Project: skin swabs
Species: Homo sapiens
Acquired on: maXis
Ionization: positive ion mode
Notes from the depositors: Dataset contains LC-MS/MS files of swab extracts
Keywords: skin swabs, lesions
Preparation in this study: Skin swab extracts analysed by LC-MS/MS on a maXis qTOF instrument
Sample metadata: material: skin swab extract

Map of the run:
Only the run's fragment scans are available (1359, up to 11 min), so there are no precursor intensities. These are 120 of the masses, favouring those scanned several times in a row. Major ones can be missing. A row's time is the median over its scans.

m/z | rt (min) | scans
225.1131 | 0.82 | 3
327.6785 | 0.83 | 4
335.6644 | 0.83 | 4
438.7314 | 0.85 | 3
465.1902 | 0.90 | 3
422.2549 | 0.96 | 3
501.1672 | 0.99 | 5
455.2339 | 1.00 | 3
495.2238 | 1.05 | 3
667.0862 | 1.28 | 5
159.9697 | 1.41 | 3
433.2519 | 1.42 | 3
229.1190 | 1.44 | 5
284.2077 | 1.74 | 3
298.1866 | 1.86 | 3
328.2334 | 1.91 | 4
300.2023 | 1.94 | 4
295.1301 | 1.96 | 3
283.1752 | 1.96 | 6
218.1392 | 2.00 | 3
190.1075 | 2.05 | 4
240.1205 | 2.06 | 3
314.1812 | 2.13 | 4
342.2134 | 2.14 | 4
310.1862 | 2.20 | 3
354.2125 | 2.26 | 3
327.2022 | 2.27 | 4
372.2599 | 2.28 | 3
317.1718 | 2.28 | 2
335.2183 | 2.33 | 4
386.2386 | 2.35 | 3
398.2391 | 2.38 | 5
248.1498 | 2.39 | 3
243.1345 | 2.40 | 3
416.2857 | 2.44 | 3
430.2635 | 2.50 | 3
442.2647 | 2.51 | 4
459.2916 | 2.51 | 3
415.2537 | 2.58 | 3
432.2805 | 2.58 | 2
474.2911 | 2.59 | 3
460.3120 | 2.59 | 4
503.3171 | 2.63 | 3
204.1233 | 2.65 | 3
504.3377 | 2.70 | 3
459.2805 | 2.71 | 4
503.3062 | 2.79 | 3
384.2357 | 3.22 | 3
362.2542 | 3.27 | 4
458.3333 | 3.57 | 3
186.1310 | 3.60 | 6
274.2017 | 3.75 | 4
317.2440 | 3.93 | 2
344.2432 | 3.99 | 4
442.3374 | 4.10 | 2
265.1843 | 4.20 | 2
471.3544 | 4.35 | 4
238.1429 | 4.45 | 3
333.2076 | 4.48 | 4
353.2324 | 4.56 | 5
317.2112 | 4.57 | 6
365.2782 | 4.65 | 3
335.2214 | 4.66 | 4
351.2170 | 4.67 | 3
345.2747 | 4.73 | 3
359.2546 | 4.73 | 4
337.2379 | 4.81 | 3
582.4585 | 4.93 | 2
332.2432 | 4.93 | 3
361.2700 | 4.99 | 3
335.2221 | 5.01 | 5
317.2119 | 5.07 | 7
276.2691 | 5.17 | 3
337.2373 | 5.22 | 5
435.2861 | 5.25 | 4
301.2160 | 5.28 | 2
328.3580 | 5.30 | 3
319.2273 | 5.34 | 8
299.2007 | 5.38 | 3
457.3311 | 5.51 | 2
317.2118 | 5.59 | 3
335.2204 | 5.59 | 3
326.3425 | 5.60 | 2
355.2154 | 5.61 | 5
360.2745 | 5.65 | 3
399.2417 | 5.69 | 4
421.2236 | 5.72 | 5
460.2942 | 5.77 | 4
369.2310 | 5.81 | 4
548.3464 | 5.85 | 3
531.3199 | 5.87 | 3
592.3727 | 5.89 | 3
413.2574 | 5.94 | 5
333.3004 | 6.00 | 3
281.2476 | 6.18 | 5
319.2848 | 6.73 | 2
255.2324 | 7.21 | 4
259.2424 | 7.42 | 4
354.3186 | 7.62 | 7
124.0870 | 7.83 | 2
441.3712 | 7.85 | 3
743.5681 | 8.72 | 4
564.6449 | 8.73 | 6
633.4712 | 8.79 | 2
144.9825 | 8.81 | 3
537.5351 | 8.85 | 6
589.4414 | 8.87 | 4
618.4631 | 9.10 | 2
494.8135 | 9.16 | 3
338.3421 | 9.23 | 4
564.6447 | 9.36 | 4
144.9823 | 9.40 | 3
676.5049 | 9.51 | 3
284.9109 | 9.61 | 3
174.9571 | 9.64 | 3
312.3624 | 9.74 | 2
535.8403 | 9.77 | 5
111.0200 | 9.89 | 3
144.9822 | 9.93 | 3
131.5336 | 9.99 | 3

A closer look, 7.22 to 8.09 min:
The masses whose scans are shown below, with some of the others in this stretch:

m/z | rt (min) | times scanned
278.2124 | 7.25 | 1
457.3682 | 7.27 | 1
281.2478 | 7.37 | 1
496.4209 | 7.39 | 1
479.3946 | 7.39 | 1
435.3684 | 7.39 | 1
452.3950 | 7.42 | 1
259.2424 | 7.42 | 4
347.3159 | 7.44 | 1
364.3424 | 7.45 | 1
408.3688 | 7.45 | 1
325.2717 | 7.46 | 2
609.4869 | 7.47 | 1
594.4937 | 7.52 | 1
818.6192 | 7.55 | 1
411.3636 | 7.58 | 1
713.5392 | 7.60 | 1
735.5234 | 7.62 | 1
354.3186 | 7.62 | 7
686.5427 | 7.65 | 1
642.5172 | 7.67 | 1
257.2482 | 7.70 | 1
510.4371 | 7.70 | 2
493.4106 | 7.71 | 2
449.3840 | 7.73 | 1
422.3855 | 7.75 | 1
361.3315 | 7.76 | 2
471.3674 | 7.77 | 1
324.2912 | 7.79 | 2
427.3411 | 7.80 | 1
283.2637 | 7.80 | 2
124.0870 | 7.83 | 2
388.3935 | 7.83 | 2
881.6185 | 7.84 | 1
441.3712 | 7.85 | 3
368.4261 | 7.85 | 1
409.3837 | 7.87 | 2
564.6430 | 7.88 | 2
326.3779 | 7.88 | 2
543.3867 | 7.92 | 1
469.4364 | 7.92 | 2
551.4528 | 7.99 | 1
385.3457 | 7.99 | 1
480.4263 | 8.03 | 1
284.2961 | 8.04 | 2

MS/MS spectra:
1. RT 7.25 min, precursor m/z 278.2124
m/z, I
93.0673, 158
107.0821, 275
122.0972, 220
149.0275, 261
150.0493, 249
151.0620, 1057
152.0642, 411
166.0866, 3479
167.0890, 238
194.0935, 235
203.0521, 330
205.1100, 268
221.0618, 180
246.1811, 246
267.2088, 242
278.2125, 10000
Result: Likely 2-Ethylhexyl 4-(dimethylamino)benzoate, CCCCC(CC)COC(=O)c1ccc(N(C)C)cc1 (C17H27NO2, [M+H]+). This scan alone may not settle the call.
Candidates for C17H27NO2 [M+H]+, with the chance of each:
- 2-Ethylhexyl 4-(dimethylamino)benzoate, CCCCC(CC)COC(=O)c1ccc(N(C)C)cc1: 73%
- octyl 4-(dimethylamino)benzoate, CCCCCCCCOC(=O)c1ccc(N(C)C)cc1: 6%
- none of these: 21%

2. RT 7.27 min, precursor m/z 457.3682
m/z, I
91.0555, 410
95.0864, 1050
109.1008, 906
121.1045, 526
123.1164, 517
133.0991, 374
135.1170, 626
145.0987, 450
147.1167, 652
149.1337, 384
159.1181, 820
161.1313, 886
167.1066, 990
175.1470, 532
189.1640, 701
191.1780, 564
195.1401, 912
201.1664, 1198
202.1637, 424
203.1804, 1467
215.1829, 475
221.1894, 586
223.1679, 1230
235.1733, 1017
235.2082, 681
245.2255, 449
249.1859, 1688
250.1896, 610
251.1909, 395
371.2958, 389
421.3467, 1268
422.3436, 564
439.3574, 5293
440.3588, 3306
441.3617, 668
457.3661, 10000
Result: The ion is C30H49O3+.

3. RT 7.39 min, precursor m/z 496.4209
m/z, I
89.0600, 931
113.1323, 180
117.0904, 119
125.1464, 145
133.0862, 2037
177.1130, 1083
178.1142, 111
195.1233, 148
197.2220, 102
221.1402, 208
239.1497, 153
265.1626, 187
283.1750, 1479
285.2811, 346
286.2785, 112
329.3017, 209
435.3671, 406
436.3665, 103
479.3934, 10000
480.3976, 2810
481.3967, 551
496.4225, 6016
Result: Assigned product ions: 479.3934 C26H55O7+, 435.3671 C24H51O6+, 283.1750 C12H27O7+. [M+NH4]+ of C26H54O7; a weak lead is 3,6,9,12,15,18-Hexaoxadotriacontan-1-ol, CCCCCCCCCCCCCCOCCOCCOCCOCCOCCOCCO or something close to it.

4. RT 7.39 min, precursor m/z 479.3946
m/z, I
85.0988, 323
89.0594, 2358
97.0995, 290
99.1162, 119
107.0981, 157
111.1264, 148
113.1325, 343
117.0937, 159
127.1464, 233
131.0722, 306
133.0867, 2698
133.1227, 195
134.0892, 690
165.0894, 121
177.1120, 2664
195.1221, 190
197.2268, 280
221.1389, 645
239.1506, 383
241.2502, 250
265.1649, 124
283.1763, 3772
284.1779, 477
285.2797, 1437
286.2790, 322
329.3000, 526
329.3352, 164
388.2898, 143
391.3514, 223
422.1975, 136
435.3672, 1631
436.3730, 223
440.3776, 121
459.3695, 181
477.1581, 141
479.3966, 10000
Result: Appears at about the same time as scan 3, and together they fit one molecule, C26H54O7, as [M+NH4]+ there and [M+H]+ here. The ion is then C26H55O7+.
Candidates for C26H54O7 [M+H]+, with the chance of each:
- 3,6,9,12,15,18-Hexaoxadotriacontan-1-ol, CCCCCCCCCCCCCCOCCOCCOCCOCCOCCOCCO: 47%
- none of these: 53%

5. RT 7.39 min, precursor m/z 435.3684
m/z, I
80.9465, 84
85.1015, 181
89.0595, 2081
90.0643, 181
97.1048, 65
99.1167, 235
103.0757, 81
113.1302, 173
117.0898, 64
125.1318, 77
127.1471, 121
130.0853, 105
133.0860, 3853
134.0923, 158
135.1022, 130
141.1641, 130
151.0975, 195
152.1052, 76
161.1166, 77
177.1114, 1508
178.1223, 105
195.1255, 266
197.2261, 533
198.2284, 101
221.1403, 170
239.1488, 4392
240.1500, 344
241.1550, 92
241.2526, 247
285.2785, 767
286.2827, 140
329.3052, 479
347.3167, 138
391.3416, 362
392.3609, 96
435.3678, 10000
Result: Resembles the [M+H]+ spectrum of Laureth-5 (CCCCCCCCCCCCOCCOCCOCCOCCOCCO, m/z 407.3367); the precursor differs by +C2H4. Formula C24H50O6, [M+H]+. Most simply C2H4 more (chain two carbons longer, or two methyls), position undetermined. The link is tentative.

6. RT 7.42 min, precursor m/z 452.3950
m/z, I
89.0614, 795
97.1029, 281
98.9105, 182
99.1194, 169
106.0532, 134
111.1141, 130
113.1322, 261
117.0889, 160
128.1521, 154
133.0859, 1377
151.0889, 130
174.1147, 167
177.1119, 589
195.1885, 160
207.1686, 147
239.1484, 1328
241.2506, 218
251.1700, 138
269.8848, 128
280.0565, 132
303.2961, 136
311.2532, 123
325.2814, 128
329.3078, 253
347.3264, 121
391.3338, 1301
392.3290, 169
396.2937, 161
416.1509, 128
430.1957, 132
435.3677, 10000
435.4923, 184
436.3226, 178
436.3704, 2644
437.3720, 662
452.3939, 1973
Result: Elutes with scan 5, and together they fit one molecule, C24H50O6, as [M+H]+ there and [M+NH4]+ here. Fragment formulas: 435.3677 C24H51O6+, 239.1484 C10H23O6+. [M+NH4]+ of C24H50O6; a weak lead is CCCCCCCCCCCCCCOCCOCCOCCOCCOCCO or something close to it.

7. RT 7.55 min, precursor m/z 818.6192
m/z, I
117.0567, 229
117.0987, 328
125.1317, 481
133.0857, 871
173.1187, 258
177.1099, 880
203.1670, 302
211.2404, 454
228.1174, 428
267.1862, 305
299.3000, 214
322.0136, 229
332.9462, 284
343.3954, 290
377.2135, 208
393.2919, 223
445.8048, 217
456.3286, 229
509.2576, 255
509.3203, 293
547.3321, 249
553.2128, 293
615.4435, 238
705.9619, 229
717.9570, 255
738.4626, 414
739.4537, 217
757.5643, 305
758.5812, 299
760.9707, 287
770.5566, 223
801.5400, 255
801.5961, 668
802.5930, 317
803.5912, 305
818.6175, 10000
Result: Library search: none. Formula: undetermined. Precursor loses NH3 to 801.5961. Small ions: 125.1317 C9H17+.

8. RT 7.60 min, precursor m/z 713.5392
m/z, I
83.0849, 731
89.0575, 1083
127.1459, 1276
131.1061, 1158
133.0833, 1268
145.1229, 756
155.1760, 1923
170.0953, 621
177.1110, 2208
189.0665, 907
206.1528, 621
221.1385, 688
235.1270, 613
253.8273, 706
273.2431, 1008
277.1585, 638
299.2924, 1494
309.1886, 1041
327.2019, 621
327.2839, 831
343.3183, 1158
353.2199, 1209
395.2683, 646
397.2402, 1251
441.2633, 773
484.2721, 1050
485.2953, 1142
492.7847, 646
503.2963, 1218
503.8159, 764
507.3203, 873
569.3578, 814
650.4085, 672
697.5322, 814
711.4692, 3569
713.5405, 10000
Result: Ion formula probably C37H77O12+.

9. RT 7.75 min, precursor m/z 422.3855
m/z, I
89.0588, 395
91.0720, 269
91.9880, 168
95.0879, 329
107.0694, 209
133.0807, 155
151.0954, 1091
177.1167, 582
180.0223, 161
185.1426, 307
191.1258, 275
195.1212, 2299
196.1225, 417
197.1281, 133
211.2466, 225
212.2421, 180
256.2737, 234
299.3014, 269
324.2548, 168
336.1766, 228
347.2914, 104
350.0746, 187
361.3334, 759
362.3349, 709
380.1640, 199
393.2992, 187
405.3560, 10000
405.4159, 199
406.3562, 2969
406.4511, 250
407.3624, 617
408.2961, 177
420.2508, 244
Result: The ion is C23H52NO5+.

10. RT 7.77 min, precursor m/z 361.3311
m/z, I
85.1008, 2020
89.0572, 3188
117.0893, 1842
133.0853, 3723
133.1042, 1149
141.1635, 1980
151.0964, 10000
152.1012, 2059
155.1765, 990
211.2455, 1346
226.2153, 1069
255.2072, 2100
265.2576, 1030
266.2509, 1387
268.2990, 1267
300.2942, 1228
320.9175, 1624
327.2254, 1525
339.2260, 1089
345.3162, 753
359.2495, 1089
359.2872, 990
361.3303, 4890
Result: [M+H]+ of C21H44O4; a weak lead is 2-[2-(2-pentadecoxyethoxy)ethoxy]ethanol, CCCCCCCCCCCCCCCOCCOCCOCCO or something close to it.

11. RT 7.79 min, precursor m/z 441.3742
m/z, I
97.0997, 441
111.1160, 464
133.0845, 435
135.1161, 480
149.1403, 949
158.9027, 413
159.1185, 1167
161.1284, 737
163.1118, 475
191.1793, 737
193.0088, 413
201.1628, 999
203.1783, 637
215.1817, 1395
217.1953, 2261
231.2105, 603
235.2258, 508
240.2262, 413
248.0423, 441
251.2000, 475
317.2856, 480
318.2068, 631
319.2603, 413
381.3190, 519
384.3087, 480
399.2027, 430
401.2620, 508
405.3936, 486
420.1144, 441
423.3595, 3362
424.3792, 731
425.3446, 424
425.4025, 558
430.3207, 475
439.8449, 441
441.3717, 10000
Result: Fragment formulas: 423.3595 C30H47O+, 217.1953 C16H25+, 215.1817 C16H23+. Ion formula probably C30H49O2+.
Candidates, with the chance of each:
- soyasapogenol B, CC1(C)CC(O)C2(C)CCC3(C)C(=CCC4C5(C)CCC(O)C(C)(CO)C5CCC43C)C2C1 as [M+H-H2O]+: 11%
- Urol (pharmaceutical), CC1(C)CC2=C3CCC4C5(C)CCC(O)C(C)(CO)C5CCC4(C)C3(C)CCC2(C)C(O)C1 as [M+H-H2O]+: 8%
- Soyaspongenol C, CC1(C)C=CC2(C)CCC3(C)C(=CCC4C5(C)CCC(O)C(C)(CO)C5CCC43C)C2C1 as [M+H]+: 5%
- none of these: 76%

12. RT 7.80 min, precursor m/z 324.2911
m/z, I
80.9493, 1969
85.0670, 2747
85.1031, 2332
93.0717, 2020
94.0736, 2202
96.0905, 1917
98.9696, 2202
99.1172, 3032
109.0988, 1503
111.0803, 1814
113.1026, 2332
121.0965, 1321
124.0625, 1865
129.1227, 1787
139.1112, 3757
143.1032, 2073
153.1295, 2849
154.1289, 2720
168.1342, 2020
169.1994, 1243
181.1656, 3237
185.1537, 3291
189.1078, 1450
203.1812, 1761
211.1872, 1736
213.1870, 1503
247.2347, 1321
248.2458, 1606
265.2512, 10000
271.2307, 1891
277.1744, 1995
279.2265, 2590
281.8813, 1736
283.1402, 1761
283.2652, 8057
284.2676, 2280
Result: Ion formula probably C20H38NO2+. Some main peaks are unassigned, so the spectrum may be mixed.

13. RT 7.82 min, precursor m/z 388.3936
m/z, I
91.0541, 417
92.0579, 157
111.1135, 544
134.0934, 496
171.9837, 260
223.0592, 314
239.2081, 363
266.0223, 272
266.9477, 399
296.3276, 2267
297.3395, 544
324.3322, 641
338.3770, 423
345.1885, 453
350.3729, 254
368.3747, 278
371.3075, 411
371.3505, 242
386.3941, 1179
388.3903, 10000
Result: N-Benzyldimethylstearyl ammonium, CCCCCCCCCCCCCCCCCC[N+](C)(C)Cc1ccccc1 or a close isomer (C27H50N, [M]+).

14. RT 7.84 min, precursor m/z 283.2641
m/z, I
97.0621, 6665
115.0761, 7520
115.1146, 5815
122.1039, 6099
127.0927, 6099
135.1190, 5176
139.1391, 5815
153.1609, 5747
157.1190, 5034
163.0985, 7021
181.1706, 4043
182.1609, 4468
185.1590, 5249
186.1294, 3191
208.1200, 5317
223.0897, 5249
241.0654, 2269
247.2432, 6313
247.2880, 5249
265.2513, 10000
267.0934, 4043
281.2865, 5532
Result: A weak lead: FA 18:1, C18H34O2, [M+H]+. Some main peaks are unassigned, so the spectrum may be mixed.

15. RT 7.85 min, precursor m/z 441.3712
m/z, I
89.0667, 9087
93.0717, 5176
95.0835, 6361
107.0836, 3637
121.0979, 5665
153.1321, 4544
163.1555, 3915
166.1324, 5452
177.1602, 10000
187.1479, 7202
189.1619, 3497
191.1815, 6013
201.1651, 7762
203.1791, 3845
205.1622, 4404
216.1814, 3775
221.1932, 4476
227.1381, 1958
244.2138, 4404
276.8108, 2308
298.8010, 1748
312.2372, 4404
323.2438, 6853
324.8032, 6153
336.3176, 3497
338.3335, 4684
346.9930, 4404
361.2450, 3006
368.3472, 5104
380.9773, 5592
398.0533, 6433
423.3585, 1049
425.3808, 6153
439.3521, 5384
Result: Ion formula probably C30H49O2+. Some main peaks are unassigned, so the spectrum may be mixed.

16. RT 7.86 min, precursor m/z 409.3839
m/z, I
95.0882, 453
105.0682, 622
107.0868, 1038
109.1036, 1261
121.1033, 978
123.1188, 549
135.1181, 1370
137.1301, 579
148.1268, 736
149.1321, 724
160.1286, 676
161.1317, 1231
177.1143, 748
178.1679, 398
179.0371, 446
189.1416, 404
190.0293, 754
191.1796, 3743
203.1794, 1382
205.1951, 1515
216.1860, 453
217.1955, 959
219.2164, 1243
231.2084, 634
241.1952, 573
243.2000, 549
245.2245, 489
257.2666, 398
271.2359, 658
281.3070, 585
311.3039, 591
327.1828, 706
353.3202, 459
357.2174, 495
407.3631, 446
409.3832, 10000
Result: Ion formula probably C30H49+.

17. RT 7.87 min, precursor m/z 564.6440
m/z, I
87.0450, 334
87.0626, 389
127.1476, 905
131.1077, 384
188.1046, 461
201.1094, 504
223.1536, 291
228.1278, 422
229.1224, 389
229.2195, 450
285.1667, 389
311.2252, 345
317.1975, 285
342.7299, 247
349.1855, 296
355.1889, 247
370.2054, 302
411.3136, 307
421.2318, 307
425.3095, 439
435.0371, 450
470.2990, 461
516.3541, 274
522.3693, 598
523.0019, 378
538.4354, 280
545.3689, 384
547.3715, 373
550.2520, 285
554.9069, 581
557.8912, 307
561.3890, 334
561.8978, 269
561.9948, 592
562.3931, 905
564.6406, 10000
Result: Ion formula probably C39H82N+. This scan alone may not settle the call.

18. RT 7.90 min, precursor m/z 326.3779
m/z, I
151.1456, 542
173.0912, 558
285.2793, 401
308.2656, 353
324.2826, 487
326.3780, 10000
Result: Ion formula probably C22H48N+.

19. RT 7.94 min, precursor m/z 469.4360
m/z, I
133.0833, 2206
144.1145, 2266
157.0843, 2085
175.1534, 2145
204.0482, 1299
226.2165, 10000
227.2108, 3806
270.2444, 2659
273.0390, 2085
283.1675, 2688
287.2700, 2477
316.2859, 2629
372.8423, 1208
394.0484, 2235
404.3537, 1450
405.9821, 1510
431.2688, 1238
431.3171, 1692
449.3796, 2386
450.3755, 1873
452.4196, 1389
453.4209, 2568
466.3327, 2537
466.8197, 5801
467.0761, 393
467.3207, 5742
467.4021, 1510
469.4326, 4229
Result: The ion is C28H57N2O3+. This scan alone may not settle the call.

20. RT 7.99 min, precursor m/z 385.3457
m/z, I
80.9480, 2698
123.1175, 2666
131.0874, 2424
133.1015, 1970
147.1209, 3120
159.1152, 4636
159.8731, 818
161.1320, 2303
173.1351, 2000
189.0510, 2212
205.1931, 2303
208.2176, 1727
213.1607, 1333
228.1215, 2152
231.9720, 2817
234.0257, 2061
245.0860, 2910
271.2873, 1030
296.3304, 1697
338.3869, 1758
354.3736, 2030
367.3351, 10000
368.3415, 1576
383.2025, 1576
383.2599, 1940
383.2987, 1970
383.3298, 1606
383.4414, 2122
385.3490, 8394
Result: Ion formula probably C27H45O+.

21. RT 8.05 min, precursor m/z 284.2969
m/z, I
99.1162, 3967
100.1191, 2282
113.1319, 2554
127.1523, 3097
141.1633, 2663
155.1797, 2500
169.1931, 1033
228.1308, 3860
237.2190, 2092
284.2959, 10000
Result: The ion is C18H38NO+. This scan alone may not settle the call.

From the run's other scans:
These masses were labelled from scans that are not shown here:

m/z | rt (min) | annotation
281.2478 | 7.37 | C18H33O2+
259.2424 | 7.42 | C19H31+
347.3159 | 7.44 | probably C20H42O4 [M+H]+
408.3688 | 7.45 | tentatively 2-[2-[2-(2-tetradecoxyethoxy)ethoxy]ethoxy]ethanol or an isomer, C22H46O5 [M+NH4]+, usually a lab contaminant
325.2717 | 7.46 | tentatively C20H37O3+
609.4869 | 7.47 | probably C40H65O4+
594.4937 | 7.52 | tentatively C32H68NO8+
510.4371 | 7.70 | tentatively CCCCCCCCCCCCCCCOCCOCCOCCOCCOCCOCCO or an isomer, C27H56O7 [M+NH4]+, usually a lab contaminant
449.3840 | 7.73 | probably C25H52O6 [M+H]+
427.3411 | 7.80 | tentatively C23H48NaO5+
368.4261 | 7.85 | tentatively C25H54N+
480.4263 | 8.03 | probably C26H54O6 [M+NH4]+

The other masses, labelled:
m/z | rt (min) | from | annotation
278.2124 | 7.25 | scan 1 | likely 2-Ethylhexyl 4-(dimethylamino)benzoate, C17H27NO2 [M+H]+
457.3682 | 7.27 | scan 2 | C30H49O3+
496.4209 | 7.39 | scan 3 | tentatively 3,6,9,12,15,18-Hexaoxadotriacontan-1-ol or an isomer, C26H54O7 [M+NH4]+, usually a lab contaminant
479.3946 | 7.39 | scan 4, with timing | probably [M+H]+ of the molecule that gives 496.4209 (tentatively 3,6,9,12,15,18-Hexaoxadotriacontan-1-ol or an isomer), usually a lab contaminant
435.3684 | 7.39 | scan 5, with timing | probably [M+H]+ of the molecule that gives 452.3950 (tentatively CCCCCCCCCCCCCCOCCOCCOCCOCCOCCO or an isomer), usually a lab contaminant
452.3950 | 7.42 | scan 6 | tentatively CCCCCCCCCCCCCCOCCOCCOCCOCCOCCO or an isomer, C24H50O6 [M+NH4]+, usually a lab contaminant
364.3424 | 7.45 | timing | probably [M+NH4]+ of the molecule that gives 347.3159 (C20H42O4)
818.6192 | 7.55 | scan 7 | no label
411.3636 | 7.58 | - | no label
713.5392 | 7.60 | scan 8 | tentatively C37H77O12+
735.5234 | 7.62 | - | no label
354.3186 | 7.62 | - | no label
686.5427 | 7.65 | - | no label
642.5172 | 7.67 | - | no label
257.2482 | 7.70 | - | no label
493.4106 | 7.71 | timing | probably [M+H]+ of the molecule that gives 510.4371 (tentatively CCCCCCCCCCCCCCCOCCOCCOCCOCCOCCOCCO or an isomer), usually a lab contaminant
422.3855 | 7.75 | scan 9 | C23H52NO5+
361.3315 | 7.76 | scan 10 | tentatively 2-[2-(2-pentadecoxyethoxy)ethoxy]ethanol or an isomer, C21H44O4 [M+H]+, usually a lab contaminant
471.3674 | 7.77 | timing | probably [M+Na]+ of the molecule that gives 449.3840 (C25H52O6)
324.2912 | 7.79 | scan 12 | tentatively C20H38NO2+ (the spectrum may be mixed)
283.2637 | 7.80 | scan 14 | tentatively FA 18:1, C18H34O2 [M+H]+ (the spectrum may be mixed)
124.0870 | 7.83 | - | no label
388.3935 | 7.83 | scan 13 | likely N-Benzyldimethylstearyl ammonium or an isomer, C27H50N [M]+, usually a lab contaminant
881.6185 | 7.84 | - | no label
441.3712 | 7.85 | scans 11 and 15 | tentatively C30H49O2+
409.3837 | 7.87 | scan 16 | tentatively C30H49+
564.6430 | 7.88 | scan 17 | tentatively C39H82N+
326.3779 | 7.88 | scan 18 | tentatively C22H48N+
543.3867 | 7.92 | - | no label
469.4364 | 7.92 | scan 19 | probably C28H57N2O3+
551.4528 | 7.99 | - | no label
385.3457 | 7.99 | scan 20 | tentatively C27H45O+
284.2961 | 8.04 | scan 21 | probably C18H38NO+

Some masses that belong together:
- At 7.39 min, 2 masses probably come from one molecule, tentatively 3,6,9,12,15,18-Hexaoxadotriacontan-1-ol or an isomer (C26H54O7), usually a lab contaminant: 496.4209 [M+NH4]+ and 479.3946 [M+H]+.
- At 7.42 min, 2 masses probably come from one molecule, tentatively CCCCCCCCCCCCCCOCCOCCOCCOCCOCCO or an isomer (C24H50O6), usually a lab contaminant: 452.3950 [M+NH4]+ and 435.3684 [M+H]+.
- At 7.44 min, 2 masses probably come from one molecule, C20H42O4: 347.3159 [M+H]+ and 364.3424 [M+NH4]+.
- At 7.70 min, 2 masses probably come from one molecule, tentatively CCCCCCCCCCCCCCCOCCOCCOCCOCCOCCOCCO or an isomer (C27H56O7), usually a lab contaminant: 510.4371 [M+NH4]+ and 493.4106 [M+H]+.
- At 7.73 min, 2 masses probably come from one molecule, C25H52O6: 449.3840 [M+H]+ and 471.3674 [M+Na]+.